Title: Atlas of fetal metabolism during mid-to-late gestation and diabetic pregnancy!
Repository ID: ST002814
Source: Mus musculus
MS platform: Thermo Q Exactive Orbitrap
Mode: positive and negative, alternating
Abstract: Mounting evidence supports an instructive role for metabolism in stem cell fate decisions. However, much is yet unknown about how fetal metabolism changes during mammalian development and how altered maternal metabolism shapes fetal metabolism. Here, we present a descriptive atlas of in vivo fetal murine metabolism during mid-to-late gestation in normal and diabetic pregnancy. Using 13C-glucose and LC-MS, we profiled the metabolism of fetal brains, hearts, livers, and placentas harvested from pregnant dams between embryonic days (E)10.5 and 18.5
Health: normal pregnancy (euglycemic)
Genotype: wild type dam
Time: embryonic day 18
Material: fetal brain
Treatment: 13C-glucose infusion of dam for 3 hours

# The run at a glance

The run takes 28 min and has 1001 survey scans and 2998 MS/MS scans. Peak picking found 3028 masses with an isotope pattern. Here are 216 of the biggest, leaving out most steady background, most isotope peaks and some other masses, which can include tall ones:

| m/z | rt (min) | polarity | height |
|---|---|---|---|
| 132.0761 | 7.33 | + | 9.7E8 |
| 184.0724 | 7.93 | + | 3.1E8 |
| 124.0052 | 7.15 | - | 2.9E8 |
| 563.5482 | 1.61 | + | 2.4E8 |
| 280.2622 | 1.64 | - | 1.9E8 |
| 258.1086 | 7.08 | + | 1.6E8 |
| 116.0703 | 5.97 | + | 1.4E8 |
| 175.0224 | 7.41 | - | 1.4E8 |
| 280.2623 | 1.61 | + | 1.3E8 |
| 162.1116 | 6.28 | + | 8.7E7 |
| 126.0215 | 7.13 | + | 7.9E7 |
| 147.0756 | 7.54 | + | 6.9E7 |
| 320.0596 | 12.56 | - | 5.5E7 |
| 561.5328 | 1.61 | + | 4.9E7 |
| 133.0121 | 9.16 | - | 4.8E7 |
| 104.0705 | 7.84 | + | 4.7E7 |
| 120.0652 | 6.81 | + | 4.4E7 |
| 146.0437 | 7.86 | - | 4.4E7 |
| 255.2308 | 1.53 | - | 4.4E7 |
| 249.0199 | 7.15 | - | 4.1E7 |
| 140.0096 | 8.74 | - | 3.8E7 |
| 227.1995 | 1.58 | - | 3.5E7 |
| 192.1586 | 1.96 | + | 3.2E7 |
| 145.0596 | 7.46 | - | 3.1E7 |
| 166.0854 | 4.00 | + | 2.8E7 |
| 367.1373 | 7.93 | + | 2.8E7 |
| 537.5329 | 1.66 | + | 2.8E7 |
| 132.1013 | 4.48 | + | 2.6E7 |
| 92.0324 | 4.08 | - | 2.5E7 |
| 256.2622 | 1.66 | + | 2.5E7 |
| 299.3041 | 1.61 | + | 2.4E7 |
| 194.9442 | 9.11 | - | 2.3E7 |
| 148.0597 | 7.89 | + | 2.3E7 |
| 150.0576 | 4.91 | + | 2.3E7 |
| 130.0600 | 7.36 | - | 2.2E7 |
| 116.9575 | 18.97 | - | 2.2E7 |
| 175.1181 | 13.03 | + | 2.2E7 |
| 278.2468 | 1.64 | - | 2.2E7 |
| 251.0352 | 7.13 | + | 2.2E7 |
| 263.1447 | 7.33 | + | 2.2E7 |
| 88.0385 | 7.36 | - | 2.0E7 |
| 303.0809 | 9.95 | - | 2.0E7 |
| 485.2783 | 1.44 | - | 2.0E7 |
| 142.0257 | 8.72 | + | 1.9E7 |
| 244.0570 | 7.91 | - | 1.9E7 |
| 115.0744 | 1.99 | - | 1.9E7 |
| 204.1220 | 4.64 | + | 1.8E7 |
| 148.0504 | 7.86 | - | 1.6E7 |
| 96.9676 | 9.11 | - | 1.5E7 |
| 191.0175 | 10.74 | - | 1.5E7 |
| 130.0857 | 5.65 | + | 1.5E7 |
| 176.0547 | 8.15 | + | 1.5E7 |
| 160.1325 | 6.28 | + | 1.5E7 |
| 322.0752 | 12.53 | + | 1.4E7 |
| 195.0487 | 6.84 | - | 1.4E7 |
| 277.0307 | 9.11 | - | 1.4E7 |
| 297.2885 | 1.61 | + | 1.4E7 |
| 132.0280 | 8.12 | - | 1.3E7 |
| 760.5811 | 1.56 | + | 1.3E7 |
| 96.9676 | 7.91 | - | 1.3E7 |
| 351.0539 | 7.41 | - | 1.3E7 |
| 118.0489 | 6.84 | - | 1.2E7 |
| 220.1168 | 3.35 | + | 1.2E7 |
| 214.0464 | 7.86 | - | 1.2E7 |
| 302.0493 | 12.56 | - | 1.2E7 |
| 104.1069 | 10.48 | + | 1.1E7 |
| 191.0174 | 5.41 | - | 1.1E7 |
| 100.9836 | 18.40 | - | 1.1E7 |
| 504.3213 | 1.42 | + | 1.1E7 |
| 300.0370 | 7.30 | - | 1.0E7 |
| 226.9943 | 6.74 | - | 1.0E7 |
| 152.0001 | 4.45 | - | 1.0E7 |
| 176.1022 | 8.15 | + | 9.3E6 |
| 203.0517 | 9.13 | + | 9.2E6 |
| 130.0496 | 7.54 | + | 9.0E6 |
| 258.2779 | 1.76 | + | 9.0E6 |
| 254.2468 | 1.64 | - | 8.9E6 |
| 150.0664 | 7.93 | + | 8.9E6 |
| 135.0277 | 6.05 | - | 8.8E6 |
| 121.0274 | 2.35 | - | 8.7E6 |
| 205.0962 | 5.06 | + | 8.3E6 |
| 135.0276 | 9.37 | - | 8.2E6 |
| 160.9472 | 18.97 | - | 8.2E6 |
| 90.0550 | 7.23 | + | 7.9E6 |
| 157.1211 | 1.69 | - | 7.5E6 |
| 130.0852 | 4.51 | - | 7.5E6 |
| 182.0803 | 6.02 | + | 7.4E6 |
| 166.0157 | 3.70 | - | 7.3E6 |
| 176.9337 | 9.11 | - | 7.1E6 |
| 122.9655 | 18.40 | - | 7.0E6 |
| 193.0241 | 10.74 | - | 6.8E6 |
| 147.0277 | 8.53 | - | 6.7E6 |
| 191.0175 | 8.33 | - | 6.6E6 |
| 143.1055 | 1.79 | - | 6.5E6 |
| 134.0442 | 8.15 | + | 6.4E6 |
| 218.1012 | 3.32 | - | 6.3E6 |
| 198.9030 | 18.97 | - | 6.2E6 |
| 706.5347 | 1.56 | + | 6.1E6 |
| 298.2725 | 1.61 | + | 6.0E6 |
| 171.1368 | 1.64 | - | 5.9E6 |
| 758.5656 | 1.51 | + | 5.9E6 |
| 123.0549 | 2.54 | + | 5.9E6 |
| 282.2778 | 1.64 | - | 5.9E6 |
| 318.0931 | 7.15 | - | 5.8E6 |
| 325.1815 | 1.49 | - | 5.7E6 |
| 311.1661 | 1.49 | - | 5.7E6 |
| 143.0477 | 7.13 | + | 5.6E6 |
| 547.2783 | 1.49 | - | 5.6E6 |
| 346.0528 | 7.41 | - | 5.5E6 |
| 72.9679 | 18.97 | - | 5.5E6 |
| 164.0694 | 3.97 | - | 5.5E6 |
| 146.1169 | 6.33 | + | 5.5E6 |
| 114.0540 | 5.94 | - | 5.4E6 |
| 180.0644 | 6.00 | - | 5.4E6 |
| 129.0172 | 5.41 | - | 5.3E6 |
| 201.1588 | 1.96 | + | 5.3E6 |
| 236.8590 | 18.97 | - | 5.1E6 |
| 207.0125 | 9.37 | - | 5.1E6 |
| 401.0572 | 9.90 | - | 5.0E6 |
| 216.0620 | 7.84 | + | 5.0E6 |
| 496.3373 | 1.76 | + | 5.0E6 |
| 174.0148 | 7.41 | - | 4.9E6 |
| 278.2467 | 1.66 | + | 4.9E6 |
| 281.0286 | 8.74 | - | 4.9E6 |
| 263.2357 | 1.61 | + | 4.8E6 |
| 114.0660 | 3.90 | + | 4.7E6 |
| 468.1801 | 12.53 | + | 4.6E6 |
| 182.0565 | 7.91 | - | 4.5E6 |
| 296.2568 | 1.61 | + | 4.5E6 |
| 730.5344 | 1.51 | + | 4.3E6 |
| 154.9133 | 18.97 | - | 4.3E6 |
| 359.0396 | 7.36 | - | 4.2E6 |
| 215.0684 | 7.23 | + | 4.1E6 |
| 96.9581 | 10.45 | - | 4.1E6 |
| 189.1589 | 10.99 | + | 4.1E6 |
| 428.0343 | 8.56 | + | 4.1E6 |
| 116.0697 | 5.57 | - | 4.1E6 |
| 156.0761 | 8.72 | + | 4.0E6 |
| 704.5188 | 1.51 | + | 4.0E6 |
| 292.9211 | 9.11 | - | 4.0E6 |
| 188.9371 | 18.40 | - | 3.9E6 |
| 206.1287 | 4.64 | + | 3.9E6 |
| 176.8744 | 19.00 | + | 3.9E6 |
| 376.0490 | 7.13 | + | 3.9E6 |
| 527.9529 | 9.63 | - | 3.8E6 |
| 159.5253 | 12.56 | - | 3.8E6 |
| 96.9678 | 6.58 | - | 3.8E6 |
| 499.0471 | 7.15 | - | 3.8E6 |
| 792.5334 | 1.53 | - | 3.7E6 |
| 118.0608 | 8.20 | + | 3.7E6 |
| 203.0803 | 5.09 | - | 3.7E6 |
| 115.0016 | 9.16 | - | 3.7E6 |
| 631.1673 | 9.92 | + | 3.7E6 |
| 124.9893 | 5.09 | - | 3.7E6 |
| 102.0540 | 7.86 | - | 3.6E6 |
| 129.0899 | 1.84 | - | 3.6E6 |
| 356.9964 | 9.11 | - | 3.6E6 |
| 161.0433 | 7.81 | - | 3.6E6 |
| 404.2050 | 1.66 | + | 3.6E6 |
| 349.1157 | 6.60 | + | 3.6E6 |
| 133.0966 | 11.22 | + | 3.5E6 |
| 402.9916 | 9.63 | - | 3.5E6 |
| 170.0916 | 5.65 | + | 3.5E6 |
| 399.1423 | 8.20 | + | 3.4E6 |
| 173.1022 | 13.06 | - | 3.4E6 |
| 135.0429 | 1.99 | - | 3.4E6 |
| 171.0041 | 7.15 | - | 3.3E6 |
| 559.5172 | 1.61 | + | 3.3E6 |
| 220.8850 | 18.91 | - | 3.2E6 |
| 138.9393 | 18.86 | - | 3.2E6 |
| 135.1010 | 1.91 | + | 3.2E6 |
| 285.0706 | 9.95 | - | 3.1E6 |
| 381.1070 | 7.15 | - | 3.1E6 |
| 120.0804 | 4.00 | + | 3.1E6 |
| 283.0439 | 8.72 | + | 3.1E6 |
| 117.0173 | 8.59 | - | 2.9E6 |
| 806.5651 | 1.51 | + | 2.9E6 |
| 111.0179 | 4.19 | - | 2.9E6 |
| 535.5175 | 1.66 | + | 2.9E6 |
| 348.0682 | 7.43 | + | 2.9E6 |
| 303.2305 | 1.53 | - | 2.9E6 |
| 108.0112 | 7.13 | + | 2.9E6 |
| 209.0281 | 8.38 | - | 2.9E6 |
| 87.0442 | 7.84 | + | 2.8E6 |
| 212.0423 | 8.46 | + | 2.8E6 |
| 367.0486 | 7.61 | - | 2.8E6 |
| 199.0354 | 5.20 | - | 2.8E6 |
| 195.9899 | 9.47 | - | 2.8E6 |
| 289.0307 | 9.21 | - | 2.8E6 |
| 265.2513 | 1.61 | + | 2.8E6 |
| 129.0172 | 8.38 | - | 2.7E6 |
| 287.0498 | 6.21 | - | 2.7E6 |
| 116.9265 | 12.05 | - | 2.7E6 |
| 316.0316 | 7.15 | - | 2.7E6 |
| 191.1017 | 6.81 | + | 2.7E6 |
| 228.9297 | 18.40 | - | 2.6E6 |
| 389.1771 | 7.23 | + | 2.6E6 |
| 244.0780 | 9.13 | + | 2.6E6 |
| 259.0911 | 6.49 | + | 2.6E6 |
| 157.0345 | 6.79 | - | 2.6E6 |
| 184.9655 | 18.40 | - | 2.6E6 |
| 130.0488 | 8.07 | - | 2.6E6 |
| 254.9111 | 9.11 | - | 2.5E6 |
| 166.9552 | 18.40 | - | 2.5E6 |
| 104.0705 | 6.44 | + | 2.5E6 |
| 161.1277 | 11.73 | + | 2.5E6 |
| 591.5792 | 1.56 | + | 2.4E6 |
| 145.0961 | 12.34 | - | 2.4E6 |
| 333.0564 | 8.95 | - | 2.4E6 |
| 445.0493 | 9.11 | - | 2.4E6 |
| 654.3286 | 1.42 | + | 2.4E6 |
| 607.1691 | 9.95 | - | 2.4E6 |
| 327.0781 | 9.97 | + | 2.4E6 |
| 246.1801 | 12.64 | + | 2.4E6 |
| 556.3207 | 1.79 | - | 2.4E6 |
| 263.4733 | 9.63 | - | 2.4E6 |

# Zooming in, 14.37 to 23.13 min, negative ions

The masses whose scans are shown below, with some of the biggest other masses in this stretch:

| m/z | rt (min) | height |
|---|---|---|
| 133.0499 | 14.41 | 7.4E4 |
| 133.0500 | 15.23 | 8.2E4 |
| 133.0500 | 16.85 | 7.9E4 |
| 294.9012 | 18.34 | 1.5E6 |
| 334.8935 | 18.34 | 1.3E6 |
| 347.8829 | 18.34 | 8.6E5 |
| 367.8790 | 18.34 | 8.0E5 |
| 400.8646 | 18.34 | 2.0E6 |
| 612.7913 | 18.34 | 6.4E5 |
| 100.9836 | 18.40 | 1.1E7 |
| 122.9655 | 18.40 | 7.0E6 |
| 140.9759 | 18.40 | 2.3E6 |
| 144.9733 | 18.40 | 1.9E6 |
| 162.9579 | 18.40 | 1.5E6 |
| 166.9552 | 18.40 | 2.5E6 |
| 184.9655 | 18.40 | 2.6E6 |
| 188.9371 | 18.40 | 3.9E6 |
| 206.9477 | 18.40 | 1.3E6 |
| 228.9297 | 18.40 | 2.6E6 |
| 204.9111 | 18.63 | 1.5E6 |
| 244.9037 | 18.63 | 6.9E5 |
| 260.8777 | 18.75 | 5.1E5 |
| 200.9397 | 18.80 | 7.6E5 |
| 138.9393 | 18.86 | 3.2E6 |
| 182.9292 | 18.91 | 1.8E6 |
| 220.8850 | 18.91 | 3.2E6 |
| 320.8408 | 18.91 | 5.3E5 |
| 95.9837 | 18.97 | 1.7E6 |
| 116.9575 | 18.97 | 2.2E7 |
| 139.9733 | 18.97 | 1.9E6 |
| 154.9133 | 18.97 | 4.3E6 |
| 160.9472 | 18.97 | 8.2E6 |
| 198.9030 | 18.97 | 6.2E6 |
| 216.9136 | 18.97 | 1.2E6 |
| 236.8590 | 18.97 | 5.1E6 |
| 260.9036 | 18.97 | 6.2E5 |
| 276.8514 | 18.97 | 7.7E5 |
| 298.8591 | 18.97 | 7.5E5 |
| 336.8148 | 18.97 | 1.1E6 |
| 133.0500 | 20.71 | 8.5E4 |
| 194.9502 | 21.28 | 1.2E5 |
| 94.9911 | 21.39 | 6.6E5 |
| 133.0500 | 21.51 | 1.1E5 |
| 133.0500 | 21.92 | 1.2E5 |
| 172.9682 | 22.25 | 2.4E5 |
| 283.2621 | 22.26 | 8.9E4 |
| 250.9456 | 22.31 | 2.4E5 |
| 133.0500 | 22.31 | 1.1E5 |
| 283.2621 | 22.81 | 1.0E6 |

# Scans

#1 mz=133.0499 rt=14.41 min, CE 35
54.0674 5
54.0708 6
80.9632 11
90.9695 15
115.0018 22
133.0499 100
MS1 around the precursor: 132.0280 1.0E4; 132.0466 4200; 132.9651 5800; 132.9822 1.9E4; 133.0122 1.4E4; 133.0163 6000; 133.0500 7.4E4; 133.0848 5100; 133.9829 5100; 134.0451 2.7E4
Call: The ion is C5H9O4-.

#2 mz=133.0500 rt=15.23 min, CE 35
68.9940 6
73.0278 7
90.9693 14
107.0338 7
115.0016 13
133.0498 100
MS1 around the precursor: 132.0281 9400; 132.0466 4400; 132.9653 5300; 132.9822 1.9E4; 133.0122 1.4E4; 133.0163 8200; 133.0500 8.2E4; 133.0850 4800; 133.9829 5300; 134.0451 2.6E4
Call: Ion formula probably C5H9O4-. A better scan would help confirm this.

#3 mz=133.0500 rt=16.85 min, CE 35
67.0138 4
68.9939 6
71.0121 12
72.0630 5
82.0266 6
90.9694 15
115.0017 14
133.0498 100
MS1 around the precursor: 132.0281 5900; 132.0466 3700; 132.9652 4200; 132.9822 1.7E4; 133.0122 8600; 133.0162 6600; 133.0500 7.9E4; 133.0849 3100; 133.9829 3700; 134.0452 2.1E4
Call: Ion formula probably C5H9O4-. A better scan would help confirm this.

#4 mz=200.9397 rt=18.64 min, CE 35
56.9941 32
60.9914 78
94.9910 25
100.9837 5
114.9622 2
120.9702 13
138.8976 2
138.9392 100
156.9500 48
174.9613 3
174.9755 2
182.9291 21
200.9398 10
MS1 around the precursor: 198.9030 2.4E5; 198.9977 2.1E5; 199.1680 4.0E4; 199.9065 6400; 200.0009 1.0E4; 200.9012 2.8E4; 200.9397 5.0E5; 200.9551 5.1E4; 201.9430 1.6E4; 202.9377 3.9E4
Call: Neutral losses: H2O to 182.9291, CO2 to 156.9500.

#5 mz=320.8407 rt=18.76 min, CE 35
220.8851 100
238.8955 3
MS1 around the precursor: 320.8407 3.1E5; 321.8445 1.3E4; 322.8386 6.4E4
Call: Reads as inorganic or metal-containing ion. (p = 0.80)

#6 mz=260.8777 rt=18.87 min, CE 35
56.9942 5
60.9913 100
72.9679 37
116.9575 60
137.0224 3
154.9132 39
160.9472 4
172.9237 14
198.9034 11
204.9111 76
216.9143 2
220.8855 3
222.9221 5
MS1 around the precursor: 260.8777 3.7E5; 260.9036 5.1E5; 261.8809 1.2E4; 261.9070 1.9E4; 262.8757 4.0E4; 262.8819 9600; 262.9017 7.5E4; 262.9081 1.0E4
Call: Reads as inorganic or metal-containing ion. (p = 0.65) The spectrum may be mixed.

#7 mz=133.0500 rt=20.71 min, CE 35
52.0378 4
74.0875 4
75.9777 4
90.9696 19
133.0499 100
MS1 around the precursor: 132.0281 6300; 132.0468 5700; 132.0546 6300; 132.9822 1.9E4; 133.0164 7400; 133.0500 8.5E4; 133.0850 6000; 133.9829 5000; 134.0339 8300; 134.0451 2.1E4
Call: The ion is C5H9O4-.

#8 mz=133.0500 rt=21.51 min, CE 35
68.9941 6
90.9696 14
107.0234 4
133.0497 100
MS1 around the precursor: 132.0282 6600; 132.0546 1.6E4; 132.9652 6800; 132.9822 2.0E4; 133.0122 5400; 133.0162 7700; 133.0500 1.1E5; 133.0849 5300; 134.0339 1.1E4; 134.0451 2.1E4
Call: The ion is C5H9O4-.

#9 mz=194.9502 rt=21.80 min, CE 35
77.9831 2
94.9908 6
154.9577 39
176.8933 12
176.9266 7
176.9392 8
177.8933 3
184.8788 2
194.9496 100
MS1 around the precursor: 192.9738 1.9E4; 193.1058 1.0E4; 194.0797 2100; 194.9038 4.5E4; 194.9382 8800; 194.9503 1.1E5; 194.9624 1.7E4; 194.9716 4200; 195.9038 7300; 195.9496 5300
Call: Reads as inorganic or metal-containing ion. (p = 0.80)

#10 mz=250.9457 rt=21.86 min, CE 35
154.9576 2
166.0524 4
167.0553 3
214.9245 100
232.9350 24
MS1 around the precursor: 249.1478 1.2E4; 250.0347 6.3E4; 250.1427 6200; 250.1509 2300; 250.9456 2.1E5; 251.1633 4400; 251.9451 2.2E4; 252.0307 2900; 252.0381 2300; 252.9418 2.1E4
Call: Reads as inorganic or metal-containing ion. (p = 0.80)

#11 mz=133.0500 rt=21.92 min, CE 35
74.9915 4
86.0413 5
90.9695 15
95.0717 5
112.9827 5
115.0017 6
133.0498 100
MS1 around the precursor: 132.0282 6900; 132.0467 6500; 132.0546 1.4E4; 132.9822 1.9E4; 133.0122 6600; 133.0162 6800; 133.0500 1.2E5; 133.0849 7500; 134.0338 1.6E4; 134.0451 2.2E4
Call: The ion is C5H9O4-. A better scan would help confirm this.

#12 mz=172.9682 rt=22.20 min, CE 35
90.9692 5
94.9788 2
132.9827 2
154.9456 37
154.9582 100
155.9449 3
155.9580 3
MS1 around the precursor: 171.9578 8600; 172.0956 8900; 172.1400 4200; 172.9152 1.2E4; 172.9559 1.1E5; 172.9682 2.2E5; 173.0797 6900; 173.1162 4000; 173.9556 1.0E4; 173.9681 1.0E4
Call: Reads as inorganic or metal-containing ion. (p = 0.80)

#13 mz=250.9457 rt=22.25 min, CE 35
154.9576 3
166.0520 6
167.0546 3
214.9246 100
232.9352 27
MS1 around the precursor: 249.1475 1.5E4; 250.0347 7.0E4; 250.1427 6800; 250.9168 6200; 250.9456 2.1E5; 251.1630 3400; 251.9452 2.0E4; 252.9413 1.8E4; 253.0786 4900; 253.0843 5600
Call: Reads as inorganic or metal-containing ion. (p = 0.80)

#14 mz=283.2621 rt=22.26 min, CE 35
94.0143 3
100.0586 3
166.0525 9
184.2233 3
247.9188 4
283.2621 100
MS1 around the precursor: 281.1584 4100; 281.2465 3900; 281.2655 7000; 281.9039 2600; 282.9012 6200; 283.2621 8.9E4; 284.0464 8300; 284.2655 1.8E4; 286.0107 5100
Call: Ion formula probably C18H35O2-.

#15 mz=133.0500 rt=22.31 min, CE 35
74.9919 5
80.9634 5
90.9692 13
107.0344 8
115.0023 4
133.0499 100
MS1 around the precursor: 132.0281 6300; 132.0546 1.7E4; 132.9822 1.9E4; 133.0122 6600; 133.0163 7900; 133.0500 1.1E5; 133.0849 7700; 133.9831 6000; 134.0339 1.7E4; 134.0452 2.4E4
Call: Ion formula probably C5H9O4-. A better scan would help confirm this.

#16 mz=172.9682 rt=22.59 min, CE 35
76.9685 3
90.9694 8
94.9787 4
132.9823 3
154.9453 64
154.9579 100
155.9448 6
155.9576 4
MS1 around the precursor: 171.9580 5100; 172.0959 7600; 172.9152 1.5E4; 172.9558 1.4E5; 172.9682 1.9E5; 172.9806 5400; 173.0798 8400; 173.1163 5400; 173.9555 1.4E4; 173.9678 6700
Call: Reads as inorganic or metal-containing ion. (p = 0.80) The spectrum may be mixed.

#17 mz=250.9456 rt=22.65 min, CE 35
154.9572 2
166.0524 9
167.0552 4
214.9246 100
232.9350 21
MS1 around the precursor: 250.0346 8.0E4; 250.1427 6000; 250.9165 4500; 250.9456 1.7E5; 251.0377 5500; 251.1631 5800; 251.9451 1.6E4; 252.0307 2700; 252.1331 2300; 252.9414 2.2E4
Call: Reads as inorganic or metal-containing ion. (p = 0.80)

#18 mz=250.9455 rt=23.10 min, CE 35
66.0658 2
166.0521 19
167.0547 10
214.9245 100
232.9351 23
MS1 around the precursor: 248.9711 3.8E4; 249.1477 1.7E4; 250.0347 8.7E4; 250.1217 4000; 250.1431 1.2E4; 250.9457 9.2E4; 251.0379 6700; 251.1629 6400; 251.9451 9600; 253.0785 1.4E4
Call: Reads as inorganic or metal-containing ion. (p = 0.80)

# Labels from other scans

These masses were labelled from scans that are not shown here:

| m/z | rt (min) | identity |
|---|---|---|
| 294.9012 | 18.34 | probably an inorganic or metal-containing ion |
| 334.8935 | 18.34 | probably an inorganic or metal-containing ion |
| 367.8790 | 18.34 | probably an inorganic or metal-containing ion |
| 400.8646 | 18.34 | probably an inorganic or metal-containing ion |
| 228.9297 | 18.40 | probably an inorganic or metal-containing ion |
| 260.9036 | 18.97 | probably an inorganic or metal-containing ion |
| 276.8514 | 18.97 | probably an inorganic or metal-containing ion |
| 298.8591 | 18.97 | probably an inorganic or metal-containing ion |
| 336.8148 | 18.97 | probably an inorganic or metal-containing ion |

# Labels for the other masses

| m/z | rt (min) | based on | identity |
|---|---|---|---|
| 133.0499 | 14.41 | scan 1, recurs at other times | probably C5H9O4- (perhaps background, or a peak's tail) |
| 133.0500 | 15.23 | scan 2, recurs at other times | tentatively C5H9O4- (perhaps background, or a peak's tail) |
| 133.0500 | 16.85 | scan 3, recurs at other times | tentatively C5H9O4- (perhaps background, or a peak's tail) |
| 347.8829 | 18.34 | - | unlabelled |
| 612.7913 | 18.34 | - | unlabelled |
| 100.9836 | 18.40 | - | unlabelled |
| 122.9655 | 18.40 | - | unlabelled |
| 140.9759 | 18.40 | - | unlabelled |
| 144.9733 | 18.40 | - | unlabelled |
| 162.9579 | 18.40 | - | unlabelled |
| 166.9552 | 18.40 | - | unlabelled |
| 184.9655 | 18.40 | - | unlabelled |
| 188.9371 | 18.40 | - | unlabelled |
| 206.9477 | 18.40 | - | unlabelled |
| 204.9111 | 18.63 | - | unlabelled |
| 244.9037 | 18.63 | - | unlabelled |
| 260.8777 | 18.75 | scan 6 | probably an inorganic or metal-containing ion |
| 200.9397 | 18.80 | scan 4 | unlabelled |
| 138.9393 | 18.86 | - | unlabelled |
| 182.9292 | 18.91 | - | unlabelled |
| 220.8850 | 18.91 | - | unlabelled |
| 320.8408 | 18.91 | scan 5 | probably an inorganic or metal-containing ion |
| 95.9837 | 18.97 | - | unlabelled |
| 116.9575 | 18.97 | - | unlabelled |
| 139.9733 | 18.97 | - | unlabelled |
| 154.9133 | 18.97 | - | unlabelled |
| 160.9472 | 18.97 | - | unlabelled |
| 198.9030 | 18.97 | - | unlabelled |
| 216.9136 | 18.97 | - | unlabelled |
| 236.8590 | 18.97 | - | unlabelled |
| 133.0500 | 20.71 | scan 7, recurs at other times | probably C5H9O4- (perhaps background, or a peak's tail) |
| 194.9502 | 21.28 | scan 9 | probably an inorganic or metal-containing ion |
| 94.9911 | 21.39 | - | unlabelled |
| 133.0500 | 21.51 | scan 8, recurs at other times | probably C5H9O4- (perhaps background, or a peak's tail) |
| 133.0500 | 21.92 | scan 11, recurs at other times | probably C5H9O4- (perhaps background, or a peak's tail) |
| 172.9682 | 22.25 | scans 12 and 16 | probably an inorganic or metal-containing ion |
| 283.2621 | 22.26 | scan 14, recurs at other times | tentatively C18H35O2- (perhaps background, or a peak's tail) |
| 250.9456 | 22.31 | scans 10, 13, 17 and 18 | probably an inorganic or metal-containing ion |
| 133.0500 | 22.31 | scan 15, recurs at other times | tentatively C5H9O4- (perhaps background, or a peak's tail) |
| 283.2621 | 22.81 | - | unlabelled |